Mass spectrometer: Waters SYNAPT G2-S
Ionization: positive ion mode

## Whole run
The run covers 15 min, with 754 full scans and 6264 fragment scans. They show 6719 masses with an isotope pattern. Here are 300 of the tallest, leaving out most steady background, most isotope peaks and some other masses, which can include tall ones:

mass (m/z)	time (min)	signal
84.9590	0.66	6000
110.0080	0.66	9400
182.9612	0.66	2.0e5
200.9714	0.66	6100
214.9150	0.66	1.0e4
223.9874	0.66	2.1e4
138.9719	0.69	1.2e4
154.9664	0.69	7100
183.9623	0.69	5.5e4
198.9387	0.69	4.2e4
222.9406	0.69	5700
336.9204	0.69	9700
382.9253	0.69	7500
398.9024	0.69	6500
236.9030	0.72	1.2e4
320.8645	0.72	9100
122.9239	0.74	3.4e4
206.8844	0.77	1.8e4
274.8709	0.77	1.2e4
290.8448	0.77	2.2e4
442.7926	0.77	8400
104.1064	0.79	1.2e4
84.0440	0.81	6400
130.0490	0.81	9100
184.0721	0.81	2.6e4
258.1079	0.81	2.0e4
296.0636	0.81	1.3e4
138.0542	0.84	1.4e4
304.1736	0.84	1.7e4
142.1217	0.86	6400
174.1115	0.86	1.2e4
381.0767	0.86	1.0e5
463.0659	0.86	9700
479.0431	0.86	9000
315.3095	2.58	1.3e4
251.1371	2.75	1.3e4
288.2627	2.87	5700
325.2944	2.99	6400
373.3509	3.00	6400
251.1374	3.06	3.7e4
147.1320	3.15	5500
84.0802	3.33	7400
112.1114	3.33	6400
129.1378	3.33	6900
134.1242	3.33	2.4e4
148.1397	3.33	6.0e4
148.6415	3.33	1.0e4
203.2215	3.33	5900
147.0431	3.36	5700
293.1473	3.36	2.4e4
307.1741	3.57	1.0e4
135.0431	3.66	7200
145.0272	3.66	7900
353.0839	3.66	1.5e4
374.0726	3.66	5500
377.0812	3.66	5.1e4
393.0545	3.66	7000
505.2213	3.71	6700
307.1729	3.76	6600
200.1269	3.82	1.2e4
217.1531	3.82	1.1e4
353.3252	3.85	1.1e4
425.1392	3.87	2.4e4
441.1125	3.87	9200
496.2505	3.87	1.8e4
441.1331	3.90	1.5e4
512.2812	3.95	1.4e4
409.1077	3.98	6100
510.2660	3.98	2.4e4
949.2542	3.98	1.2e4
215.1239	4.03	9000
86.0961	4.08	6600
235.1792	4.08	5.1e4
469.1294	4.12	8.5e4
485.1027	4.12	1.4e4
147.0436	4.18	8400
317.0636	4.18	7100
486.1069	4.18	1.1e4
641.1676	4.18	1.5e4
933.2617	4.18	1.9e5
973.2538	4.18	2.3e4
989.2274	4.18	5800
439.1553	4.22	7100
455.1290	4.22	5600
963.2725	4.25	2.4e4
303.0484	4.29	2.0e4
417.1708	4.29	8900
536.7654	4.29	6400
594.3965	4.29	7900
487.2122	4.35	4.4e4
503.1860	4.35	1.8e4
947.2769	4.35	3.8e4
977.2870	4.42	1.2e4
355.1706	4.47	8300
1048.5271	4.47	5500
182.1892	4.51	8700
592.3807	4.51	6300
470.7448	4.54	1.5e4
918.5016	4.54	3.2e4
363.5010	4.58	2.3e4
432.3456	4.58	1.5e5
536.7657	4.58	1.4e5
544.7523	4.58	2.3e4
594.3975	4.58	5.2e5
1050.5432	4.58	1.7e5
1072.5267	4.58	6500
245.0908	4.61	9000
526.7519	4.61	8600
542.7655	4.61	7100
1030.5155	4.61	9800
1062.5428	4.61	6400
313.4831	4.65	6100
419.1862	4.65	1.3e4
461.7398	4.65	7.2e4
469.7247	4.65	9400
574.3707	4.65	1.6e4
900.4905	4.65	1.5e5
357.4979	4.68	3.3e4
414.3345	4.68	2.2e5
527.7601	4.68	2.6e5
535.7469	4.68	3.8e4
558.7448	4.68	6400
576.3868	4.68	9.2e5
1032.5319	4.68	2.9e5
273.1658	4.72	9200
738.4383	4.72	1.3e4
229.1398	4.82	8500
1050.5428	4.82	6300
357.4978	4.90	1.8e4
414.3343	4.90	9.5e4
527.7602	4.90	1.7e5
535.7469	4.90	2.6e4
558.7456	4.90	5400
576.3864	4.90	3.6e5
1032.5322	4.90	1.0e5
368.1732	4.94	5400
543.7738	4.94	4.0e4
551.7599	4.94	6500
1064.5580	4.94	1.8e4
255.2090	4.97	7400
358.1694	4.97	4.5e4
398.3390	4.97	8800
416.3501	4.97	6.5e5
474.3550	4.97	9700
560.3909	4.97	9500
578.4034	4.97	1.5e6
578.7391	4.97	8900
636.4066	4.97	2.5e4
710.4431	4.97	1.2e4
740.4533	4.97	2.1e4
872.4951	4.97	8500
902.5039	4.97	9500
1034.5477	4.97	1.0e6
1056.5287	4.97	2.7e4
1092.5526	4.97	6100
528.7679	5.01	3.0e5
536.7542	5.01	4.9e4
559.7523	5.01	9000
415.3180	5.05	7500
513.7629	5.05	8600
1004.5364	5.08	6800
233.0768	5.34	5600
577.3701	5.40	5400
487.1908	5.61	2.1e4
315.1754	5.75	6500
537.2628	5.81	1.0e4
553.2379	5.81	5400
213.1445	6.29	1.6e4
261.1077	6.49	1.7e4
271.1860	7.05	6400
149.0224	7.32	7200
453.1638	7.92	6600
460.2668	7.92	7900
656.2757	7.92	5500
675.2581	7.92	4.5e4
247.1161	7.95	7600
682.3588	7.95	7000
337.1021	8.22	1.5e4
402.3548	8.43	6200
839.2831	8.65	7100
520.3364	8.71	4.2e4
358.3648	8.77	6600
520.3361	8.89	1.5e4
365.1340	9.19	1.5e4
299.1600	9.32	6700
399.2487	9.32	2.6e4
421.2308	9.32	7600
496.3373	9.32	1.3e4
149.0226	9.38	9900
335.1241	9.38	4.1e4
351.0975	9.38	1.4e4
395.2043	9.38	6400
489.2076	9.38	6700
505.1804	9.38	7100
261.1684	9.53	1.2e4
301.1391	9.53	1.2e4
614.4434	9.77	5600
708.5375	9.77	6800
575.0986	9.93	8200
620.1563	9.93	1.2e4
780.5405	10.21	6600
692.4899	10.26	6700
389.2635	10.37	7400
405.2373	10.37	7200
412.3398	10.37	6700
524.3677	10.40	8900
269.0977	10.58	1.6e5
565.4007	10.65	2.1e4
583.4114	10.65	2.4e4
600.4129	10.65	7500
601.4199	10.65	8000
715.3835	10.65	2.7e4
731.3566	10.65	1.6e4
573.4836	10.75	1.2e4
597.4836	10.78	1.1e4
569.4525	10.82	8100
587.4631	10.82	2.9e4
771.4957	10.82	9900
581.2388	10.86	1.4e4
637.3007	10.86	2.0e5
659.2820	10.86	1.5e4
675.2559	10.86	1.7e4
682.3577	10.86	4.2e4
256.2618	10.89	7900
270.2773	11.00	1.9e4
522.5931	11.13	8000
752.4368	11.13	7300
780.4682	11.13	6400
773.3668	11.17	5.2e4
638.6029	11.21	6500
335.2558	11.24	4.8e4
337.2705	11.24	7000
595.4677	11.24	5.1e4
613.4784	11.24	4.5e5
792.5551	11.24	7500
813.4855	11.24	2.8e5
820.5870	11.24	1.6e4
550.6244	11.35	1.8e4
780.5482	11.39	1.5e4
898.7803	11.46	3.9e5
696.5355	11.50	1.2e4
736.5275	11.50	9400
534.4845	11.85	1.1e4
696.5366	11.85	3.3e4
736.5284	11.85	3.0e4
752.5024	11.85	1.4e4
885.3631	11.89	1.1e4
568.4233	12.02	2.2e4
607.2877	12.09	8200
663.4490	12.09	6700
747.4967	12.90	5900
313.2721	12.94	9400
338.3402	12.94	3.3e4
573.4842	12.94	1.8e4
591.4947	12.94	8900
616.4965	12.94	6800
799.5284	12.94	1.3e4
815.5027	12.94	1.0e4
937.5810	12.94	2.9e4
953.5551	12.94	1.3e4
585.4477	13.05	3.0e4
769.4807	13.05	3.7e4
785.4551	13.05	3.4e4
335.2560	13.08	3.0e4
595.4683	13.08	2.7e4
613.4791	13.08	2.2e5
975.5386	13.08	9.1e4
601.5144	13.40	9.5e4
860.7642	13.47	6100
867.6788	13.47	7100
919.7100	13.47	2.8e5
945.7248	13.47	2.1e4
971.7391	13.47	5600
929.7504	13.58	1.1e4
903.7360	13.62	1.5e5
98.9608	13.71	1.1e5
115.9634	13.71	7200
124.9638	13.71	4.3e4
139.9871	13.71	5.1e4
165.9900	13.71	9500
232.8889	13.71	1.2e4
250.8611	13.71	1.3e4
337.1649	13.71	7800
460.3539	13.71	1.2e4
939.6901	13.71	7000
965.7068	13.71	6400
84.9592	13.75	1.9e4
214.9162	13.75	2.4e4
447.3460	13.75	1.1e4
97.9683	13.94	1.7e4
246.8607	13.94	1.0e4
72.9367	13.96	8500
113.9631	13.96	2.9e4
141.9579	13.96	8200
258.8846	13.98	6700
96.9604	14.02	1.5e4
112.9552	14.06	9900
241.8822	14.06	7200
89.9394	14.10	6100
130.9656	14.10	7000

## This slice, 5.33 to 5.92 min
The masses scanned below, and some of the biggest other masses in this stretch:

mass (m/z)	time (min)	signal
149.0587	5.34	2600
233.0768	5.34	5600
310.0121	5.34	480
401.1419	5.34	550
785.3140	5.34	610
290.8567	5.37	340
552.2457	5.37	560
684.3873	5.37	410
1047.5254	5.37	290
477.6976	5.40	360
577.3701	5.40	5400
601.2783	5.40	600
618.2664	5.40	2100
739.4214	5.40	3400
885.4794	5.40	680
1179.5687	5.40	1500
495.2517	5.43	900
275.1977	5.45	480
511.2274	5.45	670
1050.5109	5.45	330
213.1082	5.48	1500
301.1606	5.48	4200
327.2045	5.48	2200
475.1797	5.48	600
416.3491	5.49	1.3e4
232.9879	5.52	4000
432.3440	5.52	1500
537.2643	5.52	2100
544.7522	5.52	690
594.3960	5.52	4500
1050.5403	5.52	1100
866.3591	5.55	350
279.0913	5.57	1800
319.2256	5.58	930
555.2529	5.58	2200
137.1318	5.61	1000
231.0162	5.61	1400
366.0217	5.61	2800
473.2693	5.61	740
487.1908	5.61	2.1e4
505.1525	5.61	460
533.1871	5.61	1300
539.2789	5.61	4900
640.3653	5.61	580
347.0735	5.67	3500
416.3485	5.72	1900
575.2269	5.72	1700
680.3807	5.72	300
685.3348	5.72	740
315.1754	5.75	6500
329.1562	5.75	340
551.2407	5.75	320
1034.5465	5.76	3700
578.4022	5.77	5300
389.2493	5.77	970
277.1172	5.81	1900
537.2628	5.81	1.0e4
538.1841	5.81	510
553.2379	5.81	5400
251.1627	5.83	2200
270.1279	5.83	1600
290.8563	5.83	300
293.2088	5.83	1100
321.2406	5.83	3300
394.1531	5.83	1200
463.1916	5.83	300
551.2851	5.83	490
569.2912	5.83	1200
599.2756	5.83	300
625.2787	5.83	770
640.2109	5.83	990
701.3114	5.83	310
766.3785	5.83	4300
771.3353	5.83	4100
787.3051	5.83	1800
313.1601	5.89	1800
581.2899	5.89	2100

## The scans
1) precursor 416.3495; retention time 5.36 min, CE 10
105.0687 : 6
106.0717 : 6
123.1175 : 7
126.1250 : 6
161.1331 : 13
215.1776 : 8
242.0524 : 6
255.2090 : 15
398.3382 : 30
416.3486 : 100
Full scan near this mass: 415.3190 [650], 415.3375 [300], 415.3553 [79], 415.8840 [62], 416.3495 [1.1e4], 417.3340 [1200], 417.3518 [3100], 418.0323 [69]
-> Composition C27H46NO2+; not identified further. Likely class: Steroids and steroid derivatives. Possibly formed in the source.
Peaks: 105.0687 C8H9+; 123.1175 C9H15+; 215.1776 C16H23+; 255.2090 C19H27+; 398.3382 C27H44NO+ loss of H2O; 416.3486 C27H46NO2+ (precursor)

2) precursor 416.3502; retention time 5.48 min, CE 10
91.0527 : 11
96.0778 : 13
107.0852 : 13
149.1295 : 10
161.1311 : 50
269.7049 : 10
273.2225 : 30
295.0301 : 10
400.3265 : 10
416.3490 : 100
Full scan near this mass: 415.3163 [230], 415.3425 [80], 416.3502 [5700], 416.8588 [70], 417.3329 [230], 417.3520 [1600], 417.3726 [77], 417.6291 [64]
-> Ion formula probably C27H46NO2+. Possibly formed in the source.

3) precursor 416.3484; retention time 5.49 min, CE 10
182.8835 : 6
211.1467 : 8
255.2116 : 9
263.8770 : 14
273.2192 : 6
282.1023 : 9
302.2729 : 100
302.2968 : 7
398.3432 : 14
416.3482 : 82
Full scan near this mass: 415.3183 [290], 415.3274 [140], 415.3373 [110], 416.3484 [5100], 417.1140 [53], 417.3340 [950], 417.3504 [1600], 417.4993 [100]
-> Ion formula probably C27H46NO2+. Possibly formed in the source. Some main peaks are unassigned, so the spectrum may be mixed.

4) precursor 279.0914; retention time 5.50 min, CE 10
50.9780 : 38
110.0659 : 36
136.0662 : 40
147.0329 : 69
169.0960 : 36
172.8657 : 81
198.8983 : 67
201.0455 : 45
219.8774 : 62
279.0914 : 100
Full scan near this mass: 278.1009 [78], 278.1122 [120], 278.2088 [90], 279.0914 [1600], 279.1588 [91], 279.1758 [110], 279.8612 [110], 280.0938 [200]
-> Composition C18H16OP+; not identified further. A better scan would help confirm this. Some main peaks are unassigned, so the spectrum may be mixed.

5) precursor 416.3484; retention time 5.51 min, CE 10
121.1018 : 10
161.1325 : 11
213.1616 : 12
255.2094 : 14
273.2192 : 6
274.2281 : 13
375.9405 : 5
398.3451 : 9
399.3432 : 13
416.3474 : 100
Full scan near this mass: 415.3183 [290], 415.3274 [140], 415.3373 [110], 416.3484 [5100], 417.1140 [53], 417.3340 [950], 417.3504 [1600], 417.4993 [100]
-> Not annotated.

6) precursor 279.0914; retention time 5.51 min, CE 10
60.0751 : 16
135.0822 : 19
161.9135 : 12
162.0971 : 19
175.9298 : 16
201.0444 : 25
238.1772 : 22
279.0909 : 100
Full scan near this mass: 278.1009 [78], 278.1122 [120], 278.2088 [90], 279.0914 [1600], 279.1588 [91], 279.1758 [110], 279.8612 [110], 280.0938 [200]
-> Tentatively Triphenylphosphine oxide, O=P(c1ccccc1)(c1ccccc1)c1ccccc1 (C18H15OP, [M+H]+).

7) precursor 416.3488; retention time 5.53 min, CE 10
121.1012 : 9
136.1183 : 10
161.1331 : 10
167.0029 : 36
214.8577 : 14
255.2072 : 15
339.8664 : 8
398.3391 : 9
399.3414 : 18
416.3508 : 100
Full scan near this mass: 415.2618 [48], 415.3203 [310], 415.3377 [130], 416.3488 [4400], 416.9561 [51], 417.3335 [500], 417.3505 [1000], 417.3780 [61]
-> Ion formula probably C27H46NO2+. Possibly formed in the source.

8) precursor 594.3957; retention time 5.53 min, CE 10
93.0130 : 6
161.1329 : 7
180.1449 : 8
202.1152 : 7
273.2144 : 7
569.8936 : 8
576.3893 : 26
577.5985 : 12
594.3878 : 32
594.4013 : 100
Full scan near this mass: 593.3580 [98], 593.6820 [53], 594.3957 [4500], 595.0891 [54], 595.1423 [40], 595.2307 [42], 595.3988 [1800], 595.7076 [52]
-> Precursor loses H2O to 576.3893.

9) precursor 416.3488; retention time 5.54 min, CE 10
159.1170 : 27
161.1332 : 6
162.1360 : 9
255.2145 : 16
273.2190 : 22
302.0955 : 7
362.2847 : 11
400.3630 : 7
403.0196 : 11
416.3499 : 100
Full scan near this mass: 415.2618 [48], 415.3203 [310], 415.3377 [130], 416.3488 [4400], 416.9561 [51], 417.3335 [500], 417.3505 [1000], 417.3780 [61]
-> Ion formula probably C27H46NO2+.

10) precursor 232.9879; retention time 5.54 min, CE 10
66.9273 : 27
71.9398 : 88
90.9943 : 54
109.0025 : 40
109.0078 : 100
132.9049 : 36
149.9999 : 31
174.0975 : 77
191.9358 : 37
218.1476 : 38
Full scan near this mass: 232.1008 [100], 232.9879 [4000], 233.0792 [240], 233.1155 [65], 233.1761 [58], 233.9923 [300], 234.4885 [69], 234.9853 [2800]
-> Ion formula probably C6H12Cl2O3P+. Some main peaks are unassigned, so the spectrum may be mixed.

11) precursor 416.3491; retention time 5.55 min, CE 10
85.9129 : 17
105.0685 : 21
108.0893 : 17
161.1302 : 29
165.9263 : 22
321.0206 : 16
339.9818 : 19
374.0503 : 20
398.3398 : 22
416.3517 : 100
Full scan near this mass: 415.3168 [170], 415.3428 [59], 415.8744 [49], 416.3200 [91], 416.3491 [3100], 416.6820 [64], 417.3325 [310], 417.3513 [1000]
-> Composition C27H46NO2+; not identified further. Some main peaks are unassigned, so the spectrum may be mixed.

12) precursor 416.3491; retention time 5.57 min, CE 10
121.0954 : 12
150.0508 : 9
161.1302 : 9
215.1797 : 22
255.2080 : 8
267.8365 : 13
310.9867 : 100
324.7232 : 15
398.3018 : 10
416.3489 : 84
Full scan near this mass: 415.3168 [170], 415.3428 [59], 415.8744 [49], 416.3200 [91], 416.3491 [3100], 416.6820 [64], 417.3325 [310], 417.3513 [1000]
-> Ion formula probably C27H46NO2+. A better scan would help confirm this. Some main peaks are unassigned, so the spectrum may be mixed.

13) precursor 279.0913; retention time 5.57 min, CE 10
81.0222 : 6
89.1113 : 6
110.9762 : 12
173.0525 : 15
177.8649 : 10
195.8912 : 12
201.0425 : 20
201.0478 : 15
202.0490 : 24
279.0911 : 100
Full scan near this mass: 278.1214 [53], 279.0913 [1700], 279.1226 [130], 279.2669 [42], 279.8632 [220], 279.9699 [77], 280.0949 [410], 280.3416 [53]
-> Composition C18H16OP+; not identified further.

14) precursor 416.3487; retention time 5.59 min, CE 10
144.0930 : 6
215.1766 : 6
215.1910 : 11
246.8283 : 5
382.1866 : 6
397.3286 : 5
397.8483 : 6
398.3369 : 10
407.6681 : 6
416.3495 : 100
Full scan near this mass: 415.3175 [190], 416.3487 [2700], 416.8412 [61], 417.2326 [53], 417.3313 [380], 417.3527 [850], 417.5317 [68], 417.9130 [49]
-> Ion formula probably C27H46NO2+. A better scan would help confirm this.

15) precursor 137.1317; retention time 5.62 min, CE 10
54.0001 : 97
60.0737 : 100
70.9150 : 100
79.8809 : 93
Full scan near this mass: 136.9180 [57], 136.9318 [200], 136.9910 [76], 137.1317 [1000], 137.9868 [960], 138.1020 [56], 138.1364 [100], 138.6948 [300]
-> Ion formula probably C10H17+. Some main peaks are unassigned, so the spectrum may be mixed.

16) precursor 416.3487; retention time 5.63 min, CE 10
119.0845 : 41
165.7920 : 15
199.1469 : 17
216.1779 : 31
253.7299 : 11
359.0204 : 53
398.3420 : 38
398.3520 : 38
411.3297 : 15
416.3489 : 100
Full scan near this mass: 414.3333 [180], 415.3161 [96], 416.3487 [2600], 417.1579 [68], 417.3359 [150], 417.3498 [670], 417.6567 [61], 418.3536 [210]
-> Ion formula probably C27H46NO2+. Possibly formed in the source.

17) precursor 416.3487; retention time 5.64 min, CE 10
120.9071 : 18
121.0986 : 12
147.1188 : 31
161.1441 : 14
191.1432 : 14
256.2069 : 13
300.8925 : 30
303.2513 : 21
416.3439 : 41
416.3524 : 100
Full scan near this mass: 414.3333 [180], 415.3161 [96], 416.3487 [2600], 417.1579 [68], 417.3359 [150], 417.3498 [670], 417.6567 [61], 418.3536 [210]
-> Ion formula probably C27H46NO2+. Possibly formed in the source.

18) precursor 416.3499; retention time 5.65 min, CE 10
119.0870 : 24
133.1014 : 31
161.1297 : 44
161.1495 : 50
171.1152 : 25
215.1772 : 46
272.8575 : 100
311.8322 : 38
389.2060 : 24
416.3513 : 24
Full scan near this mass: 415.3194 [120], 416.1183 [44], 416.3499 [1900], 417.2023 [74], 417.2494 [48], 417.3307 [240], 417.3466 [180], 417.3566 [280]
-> Ion formula probably C27H46NO2+. A better scan would help confirm this. Some main peaks are unassigned, so the spectrum may be mixed.

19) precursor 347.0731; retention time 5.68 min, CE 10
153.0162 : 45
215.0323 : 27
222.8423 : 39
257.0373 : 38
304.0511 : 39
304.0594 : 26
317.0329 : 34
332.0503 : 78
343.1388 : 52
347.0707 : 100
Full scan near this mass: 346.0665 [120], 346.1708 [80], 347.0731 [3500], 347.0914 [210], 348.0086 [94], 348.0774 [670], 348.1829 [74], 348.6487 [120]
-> Composition C17H15O8+; not identified further. A better scan would help confirm this. Some main peaks are unassigned, so the spectrum may be mixed.

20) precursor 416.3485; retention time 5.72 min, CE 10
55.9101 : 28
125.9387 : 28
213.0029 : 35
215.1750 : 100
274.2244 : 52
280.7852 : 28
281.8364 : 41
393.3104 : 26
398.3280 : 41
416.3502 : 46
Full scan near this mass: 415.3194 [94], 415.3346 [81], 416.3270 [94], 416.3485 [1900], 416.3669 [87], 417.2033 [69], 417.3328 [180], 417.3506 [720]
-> Ion formula probably C27H46NO2+. A better scan would help confirm this. Some main peaks are unassigned, so the spectrum may be mixed.

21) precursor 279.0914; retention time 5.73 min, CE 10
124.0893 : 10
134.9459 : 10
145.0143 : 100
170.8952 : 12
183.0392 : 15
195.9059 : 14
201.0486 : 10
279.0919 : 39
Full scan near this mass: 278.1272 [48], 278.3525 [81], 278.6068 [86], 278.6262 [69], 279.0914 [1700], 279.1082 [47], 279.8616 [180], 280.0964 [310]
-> Composition C18H16OP+; not identified further. A better scan would help confirm this. Some main peaks are unassigned, so the spectrum may be mixed.

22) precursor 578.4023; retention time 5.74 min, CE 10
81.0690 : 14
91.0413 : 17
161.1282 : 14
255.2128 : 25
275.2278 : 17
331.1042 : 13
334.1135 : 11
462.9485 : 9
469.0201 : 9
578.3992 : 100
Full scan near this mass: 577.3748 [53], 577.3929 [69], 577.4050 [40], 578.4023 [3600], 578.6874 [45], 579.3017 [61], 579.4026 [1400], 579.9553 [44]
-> Ion formula probably C33H56NO7+. A better scan would help confirm this.

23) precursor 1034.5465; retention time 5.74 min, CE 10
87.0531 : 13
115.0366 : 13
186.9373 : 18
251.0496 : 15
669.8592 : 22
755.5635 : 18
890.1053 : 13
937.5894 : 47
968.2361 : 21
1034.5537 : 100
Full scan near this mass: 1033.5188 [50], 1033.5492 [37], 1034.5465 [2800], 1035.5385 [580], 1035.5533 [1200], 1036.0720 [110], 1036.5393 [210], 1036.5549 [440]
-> Ion formula probably C50H84NO21+. A better scan would help confirm this. Some main peaks are unassigned, so the spectrum may be mixed.

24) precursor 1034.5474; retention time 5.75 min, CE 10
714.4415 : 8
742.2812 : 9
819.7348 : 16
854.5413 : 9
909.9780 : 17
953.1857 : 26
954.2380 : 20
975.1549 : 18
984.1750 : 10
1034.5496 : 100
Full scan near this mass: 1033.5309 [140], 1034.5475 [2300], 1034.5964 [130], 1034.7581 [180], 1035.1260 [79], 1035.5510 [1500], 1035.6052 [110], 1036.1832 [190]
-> Ion formula probably C50H84NO21+. A better scan would help confirm this. Some main peaks are unassigned, so the spectrum may be mixed.

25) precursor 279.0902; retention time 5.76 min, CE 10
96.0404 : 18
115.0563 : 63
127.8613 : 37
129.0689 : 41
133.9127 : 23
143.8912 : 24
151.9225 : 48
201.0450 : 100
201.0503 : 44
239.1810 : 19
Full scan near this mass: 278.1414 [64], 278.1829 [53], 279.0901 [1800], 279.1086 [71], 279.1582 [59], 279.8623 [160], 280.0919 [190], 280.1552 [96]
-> Tentatively Triphenylphosphine oxide, O=P(c1ccccc1)(c1ccccc1)c1ccccc1 (C18H15OP, [M+H]+). Some main peaks are unassigned, so the spectrum may be mixed.

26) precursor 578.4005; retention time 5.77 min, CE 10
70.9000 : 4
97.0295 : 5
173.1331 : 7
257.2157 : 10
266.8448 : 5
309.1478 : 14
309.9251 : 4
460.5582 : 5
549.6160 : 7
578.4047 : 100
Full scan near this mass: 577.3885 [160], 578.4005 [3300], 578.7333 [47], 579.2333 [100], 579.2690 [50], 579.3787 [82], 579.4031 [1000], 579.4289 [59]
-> Ion formula probably C33H56NO7+. A better scan would help confirm this.

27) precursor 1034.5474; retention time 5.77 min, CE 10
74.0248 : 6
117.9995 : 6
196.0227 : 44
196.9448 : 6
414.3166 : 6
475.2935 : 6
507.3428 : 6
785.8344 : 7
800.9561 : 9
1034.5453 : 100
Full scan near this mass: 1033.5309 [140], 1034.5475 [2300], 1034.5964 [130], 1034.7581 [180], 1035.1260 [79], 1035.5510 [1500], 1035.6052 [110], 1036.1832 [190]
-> Tentatively Tomatine, CC1CCC2(NC1)OC1CC3C4CCC5CC(OC6OC(CO)C(OC7OC(CO)C(O)C(OC8OCC(O)C(O)C8O)C7OC7OC(CO)C(O)C(O)C7O)C(O)C6O)CCC5(C)C4CCC3(C)C1C2C or a related isomer (C50H83NO21, [M+H]+).
Peaks: 196.0227 C8H6NO5+; 414.3166 C30H40N+; 475.2935 C27H41NO6+•; 507.3428 C33H47O4+; 1034.5453 C50H84NO21+ (precursor)
Candidates for C50H83NO21 [M+H]+, with the chance of each: Tomatine, CC1CCC2(NC1)OC1CC3C4CCC5CC(OC6OC(CO)C(OC7OC(CO)C(O)C(OC8OCC(O)C(O)C8O)C7OC7OC(CO)C(O)C(O)C7O)C(O)C6O)CCC5(C)C4CCC3(C)C1C2C: 0.44; CC1CCC2(NC1)OC1CC3C4CCC5CC(C6(OC7OC(CO)C(O)C(O)C7O)OC(CO)C(O)C(OC7OC(CO)C(O)C(O)C7O)C6OC6OCC(O)C(O)C6O)CCC5(C)C4CCC3(C)C1C2C: 0.03; none of these: 0.53

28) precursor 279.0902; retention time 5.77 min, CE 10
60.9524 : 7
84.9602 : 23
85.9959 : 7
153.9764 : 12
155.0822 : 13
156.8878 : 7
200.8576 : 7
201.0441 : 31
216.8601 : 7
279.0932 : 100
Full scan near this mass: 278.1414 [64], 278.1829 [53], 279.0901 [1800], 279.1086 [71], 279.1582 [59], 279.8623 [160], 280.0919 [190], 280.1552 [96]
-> Ion formula probably C18H16OP+.

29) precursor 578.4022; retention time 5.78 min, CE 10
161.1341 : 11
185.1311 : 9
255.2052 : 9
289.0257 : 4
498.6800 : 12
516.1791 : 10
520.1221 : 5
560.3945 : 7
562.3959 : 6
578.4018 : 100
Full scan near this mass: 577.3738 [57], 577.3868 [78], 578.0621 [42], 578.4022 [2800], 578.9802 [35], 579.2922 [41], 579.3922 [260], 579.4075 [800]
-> Ion formula probably C33H56NO7+. A better scan would help confirm this.

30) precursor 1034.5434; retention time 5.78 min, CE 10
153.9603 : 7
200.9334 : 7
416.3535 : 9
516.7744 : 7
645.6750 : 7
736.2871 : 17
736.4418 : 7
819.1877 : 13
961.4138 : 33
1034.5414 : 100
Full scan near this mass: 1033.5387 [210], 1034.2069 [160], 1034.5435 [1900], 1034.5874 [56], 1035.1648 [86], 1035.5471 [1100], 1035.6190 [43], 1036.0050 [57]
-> Ion formula probably C50H84NO21+.

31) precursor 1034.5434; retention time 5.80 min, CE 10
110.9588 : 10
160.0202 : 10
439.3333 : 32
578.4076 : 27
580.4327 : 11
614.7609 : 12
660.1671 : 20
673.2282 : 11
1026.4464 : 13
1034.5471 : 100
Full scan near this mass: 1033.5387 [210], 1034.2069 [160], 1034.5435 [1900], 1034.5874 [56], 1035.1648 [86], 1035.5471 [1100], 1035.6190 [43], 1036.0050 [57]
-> Tentatively Tomatine, CC1CCC2(NC1)OC1CC3C4CCC5CC(OC6OC(CO)C(OC7OC(CO)C(O)C(OC8OCC(O)C(O)C8O)C7OC7OC(CO)C(O)C(O)C7O)C(O)C6O)CCC5(C)C4CCC3(C)C1C2C or a related isomer (C50H83NO21, [M+H]+).

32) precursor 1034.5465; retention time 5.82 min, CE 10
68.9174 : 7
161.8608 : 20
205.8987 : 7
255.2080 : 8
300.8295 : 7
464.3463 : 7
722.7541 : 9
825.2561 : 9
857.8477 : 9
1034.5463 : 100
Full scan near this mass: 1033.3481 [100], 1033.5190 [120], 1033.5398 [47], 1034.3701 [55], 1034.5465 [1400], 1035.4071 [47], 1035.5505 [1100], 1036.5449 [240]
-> Ion formula probably C50H84NO21+.

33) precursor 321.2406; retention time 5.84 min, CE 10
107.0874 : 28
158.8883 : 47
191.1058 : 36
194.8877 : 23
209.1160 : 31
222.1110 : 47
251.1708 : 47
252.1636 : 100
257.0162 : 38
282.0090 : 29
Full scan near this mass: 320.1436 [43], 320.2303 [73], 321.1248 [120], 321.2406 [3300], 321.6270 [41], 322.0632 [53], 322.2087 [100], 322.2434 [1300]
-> Ion formula probably C20H33O3+. A better scan would help confirm this. Some main peaks are unassigned, so the spectrum may be mixed.

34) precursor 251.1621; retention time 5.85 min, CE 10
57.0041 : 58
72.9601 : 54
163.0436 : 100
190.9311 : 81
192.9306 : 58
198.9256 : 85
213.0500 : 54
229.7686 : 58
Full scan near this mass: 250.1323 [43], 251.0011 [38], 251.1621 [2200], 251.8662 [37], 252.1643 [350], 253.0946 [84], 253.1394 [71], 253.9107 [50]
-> Ion formula probably C15H23O3+. Some main peaks are unassigned, so the spectrum may be mixed.

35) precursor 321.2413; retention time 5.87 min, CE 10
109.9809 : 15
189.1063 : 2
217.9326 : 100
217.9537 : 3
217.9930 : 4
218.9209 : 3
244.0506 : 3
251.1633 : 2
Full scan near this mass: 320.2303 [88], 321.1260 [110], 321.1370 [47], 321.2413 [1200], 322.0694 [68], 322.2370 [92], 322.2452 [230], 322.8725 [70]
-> Ion formula probably C20H33O3+. A better scan would help confirm this. Some main peaks are unassigned, so the spectrum may be mixed.

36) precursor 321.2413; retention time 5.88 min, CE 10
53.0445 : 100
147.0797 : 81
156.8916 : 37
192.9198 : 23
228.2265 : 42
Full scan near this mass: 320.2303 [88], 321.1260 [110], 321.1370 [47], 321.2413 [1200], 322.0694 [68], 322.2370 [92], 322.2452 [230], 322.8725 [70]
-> Ion formula probably C20H33O3+. A better scan would help confirm this. Some main peaks are unassigned, so the spectrum may be mixed.

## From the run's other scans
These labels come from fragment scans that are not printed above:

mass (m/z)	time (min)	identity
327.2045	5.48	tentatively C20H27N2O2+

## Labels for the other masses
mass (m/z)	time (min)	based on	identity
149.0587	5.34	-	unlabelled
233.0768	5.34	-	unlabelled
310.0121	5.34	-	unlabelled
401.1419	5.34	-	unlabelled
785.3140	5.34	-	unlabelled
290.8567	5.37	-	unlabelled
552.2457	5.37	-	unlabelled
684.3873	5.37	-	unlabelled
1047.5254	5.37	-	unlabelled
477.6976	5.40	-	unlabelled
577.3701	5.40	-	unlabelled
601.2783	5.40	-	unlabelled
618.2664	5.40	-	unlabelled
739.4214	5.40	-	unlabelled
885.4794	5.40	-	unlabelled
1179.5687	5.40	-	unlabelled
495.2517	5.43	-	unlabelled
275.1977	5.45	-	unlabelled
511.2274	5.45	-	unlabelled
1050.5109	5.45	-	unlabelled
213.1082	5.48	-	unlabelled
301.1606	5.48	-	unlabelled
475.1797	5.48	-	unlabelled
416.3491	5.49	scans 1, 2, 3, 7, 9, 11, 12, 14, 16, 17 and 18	C27H46NO2+
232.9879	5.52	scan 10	tentatively C6H12Cl2O3P+ (the spectrum may be mixed)
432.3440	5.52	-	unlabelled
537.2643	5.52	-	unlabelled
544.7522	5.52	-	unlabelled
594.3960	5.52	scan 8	unlabelled
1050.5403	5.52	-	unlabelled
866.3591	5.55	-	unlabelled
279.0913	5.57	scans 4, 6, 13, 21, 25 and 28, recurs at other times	tentatively Triphenylphosphine oxide, C18H15OP [M+H]+, usually a lab contaminant (perhaps background, or a peak's tail)
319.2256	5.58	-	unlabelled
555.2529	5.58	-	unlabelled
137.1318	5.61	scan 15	tentatively C10H17+ (the spectrum may be mixed)
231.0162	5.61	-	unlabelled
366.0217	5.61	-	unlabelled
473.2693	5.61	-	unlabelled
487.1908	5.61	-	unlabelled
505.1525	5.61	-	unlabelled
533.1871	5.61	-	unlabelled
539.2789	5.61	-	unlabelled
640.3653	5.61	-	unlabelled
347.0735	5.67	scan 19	probably C17H15O8+ (the spectrum may be mixed)
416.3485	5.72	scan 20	tentatively C27H46NO2+ (the spectrum may be mixed)
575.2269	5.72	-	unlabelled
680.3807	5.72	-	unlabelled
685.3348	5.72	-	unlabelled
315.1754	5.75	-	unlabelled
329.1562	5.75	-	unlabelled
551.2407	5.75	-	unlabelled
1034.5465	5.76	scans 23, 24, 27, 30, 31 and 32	tentatively Tomatine or an isomer, C50H83NO21 [M+H]+
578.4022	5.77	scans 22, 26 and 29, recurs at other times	tentatively C33H56NO7+ (perhaps background, or a peak's tail)
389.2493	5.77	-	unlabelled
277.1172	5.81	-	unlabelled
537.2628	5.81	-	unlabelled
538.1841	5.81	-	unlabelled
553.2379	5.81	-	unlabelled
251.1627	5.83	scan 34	tentatively C15H23O3+ (the spectrum may be mixed)
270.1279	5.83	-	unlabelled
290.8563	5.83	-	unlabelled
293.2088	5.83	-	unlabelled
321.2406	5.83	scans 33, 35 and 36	tentatively C20H33O3+ (the spectrum may be mixed)
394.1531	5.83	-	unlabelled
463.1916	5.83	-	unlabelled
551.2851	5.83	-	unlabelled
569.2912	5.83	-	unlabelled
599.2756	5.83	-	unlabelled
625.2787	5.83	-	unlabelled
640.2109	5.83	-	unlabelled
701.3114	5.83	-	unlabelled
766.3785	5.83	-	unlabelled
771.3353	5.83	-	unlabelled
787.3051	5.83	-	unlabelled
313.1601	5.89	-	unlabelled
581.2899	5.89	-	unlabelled